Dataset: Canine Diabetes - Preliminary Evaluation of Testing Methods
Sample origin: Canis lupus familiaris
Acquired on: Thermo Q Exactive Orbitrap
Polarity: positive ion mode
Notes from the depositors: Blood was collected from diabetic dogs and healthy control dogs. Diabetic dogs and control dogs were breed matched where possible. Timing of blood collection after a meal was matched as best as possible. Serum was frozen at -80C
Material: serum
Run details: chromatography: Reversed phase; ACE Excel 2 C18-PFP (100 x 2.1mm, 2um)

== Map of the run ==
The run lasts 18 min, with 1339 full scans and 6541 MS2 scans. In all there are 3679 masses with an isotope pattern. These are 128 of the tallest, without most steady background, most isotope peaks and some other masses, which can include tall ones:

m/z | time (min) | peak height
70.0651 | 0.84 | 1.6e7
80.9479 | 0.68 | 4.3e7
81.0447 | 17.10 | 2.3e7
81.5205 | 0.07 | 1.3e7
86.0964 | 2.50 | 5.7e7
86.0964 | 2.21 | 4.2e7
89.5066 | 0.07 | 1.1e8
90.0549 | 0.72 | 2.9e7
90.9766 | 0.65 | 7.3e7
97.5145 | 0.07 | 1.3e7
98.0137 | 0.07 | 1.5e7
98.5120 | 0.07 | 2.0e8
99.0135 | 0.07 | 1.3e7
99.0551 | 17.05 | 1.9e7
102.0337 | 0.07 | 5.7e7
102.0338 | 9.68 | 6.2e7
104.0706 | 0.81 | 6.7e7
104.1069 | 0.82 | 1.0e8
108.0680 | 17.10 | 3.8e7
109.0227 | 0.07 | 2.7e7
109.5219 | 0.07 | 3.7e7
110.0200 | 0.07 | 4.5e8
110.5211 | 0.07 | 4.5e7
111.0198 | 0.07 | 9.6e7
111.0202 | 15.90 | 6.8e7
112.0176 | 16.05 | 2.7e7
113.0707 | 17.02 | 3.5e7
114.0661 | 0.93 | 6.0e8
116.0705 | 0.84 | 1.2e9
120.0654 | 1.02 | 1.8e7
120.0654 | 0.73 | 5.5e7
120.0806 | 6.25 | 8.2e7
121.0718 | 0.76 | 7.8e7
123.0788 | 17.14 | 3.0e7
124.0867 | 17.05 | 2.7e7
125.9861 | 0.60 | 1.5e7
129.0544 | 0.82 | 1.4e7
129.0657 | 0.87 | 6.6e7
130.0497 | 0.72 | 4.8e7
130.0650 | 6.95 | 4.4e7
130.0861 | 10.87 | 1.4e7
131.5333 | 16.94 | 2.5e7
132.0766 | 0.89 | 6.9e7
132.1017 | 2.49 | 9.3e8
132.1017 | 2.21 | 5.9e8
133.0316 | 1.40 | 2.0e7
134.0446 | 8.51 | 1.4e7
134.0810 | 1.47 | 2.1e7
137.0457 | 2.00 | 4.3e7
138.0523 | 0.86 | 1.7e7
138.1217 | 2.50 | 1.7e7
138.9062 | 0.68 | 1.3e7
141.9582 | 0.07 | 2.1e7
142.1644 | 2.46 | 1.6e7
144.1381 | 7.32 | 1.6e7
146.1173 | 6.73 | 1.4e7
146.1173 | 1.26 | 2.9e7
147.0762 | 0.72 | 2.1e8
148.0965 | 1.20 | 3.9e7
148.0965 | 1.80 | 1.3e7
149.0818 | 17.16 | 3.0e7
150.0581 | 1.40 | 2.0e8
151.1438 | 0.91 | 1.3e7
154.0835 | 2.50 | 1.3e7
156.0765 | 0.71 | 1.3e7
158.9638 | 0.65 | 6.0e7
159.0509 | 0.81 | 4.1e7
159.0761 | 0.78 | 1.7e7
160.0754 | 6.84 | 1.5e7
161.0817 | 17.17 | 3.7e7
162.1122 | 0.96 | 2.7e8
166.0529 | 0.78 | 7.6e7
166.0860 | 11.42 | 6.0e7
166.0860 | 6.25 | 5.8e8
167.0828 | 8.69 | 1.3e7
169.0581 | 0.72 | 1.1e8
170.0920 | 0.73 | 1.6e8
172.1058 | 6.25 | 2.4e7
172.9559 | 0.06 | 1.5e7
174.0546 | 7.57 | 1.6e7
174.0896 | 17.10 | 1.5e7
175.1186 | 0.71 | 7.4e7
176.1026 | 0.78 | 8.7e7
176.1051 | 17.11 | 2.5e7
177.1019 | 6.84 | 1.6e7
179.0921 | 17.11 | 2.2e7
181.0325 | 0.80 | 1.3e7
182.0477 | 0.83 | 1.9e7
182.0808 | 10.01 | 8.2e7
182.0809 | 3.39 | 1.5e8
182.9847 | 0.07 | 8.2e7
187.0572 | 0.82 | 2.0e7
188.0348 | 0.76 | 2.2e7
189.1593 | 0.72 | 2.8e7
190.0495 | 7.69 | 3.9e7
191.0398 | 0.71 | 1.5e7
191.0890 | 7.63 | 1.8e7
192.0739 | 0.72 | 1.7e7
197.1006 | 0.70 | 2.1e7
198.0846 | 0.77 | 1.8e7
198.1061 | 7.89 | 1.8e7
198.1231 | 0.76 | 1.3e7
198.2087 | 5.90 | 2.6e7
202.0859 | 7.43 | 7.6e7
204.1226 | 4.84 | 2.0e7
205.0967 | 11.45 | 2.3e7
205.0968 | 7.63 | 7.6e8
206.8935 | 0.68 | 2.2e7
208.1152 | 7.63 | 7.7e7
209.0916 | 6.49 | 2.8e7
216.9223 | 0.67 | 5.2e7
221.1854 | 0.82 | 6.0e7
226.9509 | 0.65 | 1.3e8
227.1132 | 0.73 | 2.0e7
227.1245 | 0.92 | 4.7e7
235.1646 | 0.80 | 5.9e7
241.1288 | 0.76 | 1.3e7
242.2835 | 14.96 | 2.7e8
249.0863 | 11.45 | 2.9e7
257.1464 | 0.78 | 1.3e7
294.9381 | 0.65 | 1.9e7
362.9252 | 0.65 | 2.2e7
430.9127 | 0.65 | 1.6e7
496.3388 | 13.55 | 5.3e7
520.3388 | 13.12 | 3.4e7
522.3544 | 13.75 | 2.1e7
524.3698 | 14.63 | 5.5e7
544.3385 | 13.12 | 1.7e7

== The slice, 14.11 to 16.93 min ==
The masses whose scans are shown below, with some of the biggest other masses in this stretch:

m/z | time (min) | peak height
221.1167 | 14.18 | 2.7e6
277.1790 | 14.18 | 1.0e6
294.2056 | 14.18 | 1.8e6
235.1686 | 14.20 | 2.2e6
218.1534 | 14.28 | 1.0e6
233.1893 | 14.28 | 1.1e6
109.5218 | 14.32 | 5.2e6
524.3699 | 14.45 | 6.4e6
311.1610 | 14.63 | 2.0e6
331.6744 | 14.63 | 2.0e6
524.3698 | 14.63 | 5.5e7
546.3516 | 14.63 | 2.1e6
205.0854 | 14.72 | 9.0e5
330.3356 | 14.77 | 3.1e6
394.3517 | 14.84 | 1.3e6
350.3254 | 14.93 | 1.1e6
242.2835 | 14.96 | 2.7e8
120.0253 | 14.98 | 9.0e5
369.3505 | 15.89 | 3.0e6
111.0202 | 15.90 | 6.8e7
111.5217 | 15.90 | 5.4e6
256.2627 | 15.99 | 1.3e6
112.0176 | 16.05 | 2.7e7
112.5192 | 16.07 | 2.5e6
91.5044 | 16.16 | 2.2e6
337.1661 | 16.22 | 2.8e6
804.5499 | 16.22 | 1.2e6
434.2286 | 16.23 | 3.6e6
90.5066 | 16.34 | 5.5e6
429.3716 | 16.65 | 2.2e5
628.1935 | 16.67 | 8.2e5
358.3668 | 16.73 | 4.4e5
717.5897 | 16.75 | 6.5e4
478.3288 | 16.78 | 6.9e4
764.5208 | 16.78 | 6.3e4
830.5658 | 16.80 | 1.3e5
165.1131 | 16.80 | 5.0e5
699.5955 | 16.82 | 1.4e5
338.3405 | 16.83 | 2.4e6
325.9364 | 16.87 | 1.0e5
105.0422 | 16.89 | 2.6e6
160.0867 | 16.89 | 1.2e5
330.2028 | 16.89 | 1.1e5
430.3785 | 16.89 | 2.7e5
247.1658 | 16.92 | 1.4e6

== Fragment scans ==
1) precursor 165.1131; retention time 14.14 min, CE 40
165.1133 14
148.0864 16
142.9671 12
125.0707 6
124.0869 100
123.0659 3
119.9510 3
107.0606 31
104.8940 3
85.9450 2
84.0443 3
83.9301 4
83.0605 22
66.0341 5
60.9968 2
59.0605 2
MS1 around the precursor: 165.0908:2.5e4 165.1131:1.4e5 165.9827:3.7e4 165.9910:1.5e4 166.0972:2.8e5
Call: The ion is C8H13N4+.
Annotated peaks:
- 66.0341: C4H4N+ (loss of C4H9N3)
- 83.0605: C4H7N2+ (loss of C4H6N2)
- 107.0606: C6H7N2+ (loss of C2H6N2)
- 124.0869: C6H10N3+ (loss of C2H3N)
- 148.0864: C8H10N3+ (loss of NH3)
- 165.1133: precursor

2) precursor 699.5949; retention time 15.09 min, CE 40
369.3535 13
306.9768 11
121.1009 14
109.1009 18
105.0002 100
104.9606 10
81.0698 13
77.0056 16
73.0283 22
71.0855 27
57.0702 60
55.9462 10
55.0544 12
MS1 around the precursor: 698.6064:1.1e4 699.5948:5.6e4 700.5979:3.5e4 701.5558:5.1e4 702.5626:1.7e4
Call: Formula: undetermined. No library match.

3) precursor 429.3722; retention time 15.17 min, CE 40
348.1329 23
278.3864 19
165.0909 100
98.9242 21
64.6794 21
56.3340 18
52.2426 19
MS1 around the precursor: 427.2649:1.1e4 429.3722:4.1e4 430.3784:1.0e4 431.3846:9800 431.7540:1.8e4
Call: Best ion formula, uncertain: C29H49O2+. Much of the strong signal is not assigned to this ion.

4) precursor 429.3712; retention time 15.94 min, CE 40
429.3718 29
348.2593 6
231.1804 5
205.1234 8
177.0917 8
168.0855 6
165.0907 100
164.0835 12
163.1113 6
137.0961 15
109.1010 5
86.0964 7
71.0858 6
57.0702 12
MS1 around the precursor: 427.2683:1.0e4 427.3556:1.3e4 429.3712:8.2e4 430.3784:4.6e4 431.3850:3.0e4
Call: The ion is C29H49O2+. Likely class: Prenol lipids.
Structure candidates for C29H48O2 [M+H]+, most likely first:
- Cc1c(C)c2c(c(C)c1O)CCC(C)(CCCC(C)C=CCC(C)CCCC(C)C)O2 28%
- Cc1c(C)c2c(c(C)c1O)CCC(C)(CCCC(C)CCCC(C)CCC1CC1C)O2 3%
- not listed 69%
Annotated peaks:
- 57.0702: C4H9+
- 71.0858: C5H11+
- 109.1010: C8H13+
- 137.0961: C9H13O+
- 163.1113: C11H15O+
- 164.0835: C10H12O2+•
- 165.0907: C10H13O2+
- 177.0917: C11H13O2+
- 429.3718: precursor

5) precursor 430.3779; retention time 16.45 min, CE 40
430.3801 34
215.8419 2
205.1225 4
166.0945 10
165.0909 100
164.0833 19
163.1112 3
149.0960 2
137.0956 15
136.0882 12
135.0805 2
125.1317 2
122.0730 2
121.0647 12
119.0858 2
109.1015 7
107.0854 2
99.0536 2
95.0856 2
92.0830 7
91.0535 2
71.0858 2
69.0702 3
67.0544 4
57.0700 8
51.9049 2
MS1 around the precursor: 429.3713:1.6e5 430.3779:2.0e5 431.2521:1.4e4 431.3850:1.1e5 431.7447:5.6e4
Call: Formula: undetermined. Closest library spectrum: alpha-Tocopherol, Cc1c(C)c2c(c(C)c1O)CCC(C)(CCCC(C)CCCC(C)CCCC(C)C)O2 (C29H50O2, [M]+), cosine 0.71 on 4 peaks; too weak to name it.

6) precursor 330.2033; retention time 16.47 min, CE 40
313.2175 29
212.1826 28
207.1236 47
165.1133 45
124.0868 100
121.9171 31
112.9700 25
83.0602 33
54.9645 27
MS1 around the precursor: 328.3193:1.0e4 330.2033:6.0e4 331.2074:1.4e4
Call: Best ion formula, uncertain: C16H24N7O+. This ion alone may not settle the call.
Annotated peaks:
- 83.0602: C4H7N2+
- 124.0868: C6H10N3+
- 165.1133: C8H13N4+
- 207.1236: C10H15N4O+

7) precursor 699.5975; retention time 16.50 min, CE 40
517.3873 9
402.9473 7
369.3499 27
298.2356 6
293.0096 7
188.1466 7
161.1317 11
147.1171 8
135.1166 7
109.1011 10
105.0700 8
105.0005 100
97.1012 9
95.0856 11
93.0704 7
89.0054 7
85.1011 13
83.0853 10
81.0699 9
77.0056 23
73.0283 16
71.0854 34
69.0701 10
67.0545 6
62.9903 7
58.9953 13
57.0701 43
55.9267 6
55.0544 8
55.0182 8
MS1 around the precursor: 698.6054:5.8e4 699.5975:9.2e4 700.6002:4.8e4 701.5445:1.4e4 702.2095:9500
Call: Formula: undetermined. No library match.

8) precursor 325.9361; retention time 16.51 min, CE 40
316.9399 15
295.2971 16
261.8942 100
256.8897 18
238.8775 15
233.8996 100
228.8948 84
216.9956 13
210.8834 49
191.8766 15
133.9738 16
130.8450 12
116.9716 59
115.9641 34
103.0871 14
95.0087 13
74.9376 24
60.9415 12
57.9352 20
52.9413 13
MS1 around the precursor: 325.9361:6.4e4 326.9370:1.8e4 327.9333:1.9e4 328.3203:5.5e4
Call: Likely inorganic or metal-containing ion.

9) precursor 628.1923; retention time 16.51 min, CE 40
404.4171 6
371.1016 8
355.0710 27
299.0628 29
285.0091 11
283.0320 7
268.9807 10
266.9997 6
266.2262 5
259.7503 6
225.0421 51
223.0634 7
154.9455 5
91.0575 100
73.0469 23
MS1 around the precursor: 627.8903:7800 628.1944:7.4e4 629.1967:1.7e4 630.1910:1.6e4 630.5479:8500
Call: Likely siloxane background ion.

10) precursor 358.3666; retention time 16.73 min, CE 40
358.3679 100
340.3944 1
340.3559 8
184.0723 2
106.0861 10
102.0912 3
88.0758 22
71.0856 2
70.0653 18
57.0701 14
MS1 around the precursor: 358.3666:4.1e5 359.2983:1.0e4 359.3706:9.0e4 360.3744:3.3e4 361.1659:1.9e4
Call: The ion is C22H48NO2+.
Annotated peaks:
- 57.0701: C4H9+
- 71.0856: C5H11+
- 358.3679: precursor

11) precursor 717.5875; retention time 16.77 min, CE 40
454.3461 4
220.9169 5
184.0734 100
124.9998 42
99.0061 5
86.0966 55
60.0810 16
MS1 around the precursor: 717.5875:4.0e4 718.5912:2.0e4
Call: sphingomyelin; SM 35:1;O2; C40H81N2O6P; [M+H]+. Sum composition; the individual chains are not resolved.
Annotated peaks:
- 60.0810: C3H10N+
- 86.0966: C5H12N+
- 124.9998: C2H6O4P+
- 184.0734: C5H15NO4P+

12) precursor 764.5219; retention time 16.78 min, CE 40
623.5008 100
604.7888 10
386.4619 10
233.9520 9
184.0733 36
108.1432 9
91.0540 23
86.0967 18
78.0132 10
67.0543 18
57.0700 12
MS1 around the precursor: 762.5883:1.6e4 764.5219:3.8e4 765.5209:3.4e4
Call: The ion is C43H75NO8P+.

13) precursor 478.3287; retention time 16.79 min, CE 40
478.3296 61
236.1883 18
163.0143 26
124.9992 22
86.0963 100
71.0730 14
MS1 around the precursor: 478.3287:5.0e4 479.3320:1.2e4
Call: Best ion formula, uncertain: C24H49NO6P+. Likely class: Glycerophospholipids.
Annotated peaks:
- 86.0963: C5H12N+
- 124.9992: C2H6O4P+
- 478.3296: precursor

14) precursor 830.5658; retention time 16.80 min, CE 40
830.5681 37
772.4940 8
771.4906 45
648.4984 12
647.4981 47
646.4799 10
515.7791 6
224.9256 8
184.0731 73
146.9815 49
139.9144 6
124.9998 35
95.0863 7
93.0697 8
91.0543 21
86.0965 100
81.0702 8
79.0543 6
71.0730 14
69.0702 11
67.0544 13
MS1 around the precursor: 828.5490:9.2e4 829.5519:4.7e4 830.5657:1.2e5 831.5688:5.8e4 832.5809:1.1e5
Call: Ion C46H82NNaO8P+, likely [M+Na]+ of C46H82NO8P; structure open. Likely class: Glycerophospholipids.
Annotated peaks:
- 67.0544: C5H7+
- 69.0702: C5H9+
- 79.0543: C6H7+
- 81.0702: C6H9+
- 86.0965: C5H12N+
- 91.0543: C7H7+
- 93.0697: C7H9+
- 95.0863: C7H11+
- 146.9815: C2H5NaO4P+
- 647.4981: C34H73NaO7P+
- 771.4906: C43H73NaO8P+ (loss of C3H9N)
- 830.5681: precursor

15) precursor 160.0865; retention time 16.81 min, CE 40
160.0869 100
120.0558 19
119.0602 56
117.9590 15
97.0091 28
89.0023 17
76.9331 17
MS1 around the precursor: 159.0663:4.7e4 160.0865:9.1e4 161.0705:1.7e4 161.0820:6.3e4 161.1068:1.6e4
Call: Best ion formula, uncertain: C9H10N3+.

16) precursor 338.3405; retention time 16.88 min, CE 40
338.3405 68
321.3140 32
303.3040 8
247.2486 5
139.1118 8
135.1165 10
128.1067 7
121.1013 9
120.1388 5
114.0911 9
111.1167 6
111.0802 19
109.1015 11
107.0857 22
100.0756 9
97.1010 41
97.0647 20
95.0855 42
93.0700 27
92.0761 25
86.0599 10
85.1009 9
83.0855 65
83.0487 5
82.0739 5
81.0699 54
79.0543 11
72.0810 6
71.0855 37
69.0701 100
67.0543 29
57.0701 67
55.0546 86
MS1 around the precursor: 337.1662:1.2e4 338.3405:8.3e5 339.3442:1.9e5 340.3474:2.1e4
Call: [M+H]+ of C22H43NO. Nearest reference: FA 22:1 amide; the fit is partial. The chain is known only by its carbons and double bonds. Compound class: fatty acid amide.
Annotated peaks:
- 55.0546: C4H7+
- 57.0701: C4H9+
- 67.0543: C5H7+
- 69.0701: C5H9+
- 71.0855: C5H11+
- 81.0699: C6H9+
- 83.0855: C6H11+
- 85.1009: C6H13+
- 86.0599: C4H8NO+
- 93.0700: C7H9+
- 95.0855: C7H11+
- 97.0647: C6H9O+
- 97.1010: C7H13+
- 100.0756: C5H10NO+
- 107.0857: C8H11+
- 109.1015: C8H13+
- 111.0802: C7H11O+
- 111.1167: C8H15+
- 114.0911: C6H12NO+
- 121.1013: C9H13+
- 128.1067: C7H14NO+
- 135.1165: C10H15+
- 139.1118: C9H15O+
- 338.3405: precursor

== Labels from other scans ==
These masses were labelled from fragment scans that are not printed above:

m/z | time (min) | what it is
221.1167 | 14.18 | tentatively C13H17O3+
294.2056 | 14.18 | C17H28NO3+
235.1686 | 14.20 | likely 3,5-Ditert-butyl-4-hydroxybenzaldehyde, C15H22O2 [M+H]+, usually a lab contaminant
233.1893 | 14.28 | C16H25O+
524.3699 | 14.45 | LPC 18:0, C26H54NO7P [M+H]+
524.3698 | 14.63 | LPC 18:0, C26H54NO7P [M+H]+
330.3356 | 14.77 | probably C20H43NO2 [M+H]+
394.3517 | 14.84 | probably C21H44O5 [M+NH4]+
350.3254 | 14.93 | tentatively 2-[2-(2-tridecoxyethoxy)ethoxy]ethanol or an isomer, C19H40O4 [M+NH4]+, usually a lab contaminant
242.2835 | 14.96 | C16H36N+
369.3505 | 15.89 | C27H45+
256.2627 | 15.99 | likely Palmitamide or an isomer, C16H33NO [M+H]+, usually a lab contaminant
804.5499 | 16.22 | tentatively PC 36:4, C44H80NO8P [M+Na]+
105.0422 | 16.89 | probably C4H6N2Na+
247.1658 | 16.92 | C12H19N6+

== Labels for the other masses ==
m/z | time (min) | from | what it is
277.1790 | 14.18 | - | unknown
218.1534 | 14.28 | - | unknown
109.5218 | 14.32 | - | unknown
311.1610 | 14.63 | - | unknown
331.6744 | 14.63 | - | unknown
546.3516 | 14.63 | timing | probably [M+Na]+ of the molecule that gives 524.3698 (LPC 18:0)
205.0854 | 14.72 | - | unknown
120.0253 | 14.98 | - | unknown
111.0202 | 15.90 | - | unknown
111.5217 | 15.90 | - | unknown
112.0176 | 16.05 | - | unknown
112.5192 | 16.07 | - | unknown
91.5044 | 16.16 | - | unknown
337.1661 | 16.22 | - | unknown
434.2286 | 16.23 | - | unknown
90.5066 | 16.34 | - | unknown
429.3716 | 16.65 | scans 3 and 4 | tentatively C29H49O2+ (the spectrum may be mixed)
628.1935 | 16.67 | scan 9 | probably a siloxane background ion
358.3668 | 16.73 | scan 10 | C22H48NO2+
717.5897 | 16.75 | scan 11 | SM 35:1;O2, C40H81N2O6P [M+H]+
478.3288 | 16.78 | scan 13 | tentatively C24H49NO6P+
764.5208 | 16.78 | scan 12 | probably C43H75NO8P+
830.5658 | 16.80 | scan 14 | probably C46H82NO8P [M+Na]+
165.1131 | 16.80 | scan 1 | C8H13N4+
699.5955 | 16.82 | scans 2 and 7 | unknown
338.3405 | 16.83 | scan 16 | tentatively FA 22:1 amide or an isomer, C22H43NO [M+H]+, usually a lab contaminant
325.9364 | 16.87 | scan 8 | probably an inorganic or metal-containing ion
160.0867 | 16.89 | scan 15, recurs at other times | tentatively C9H10N3+ (perhaps background, or a peak's tail)
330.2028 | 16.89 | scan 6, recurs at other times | tentatively C16H24N7O+ (perhaps background, or a peak's tail)
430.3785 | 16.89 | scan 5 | unknown

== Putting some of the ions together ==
- At 14.63 min, 2 masses probably come from one molecule, LPC 18:0 (C26H54NO7P): 524.3698 [M+H]+ and 546.3516 [M+Na]+.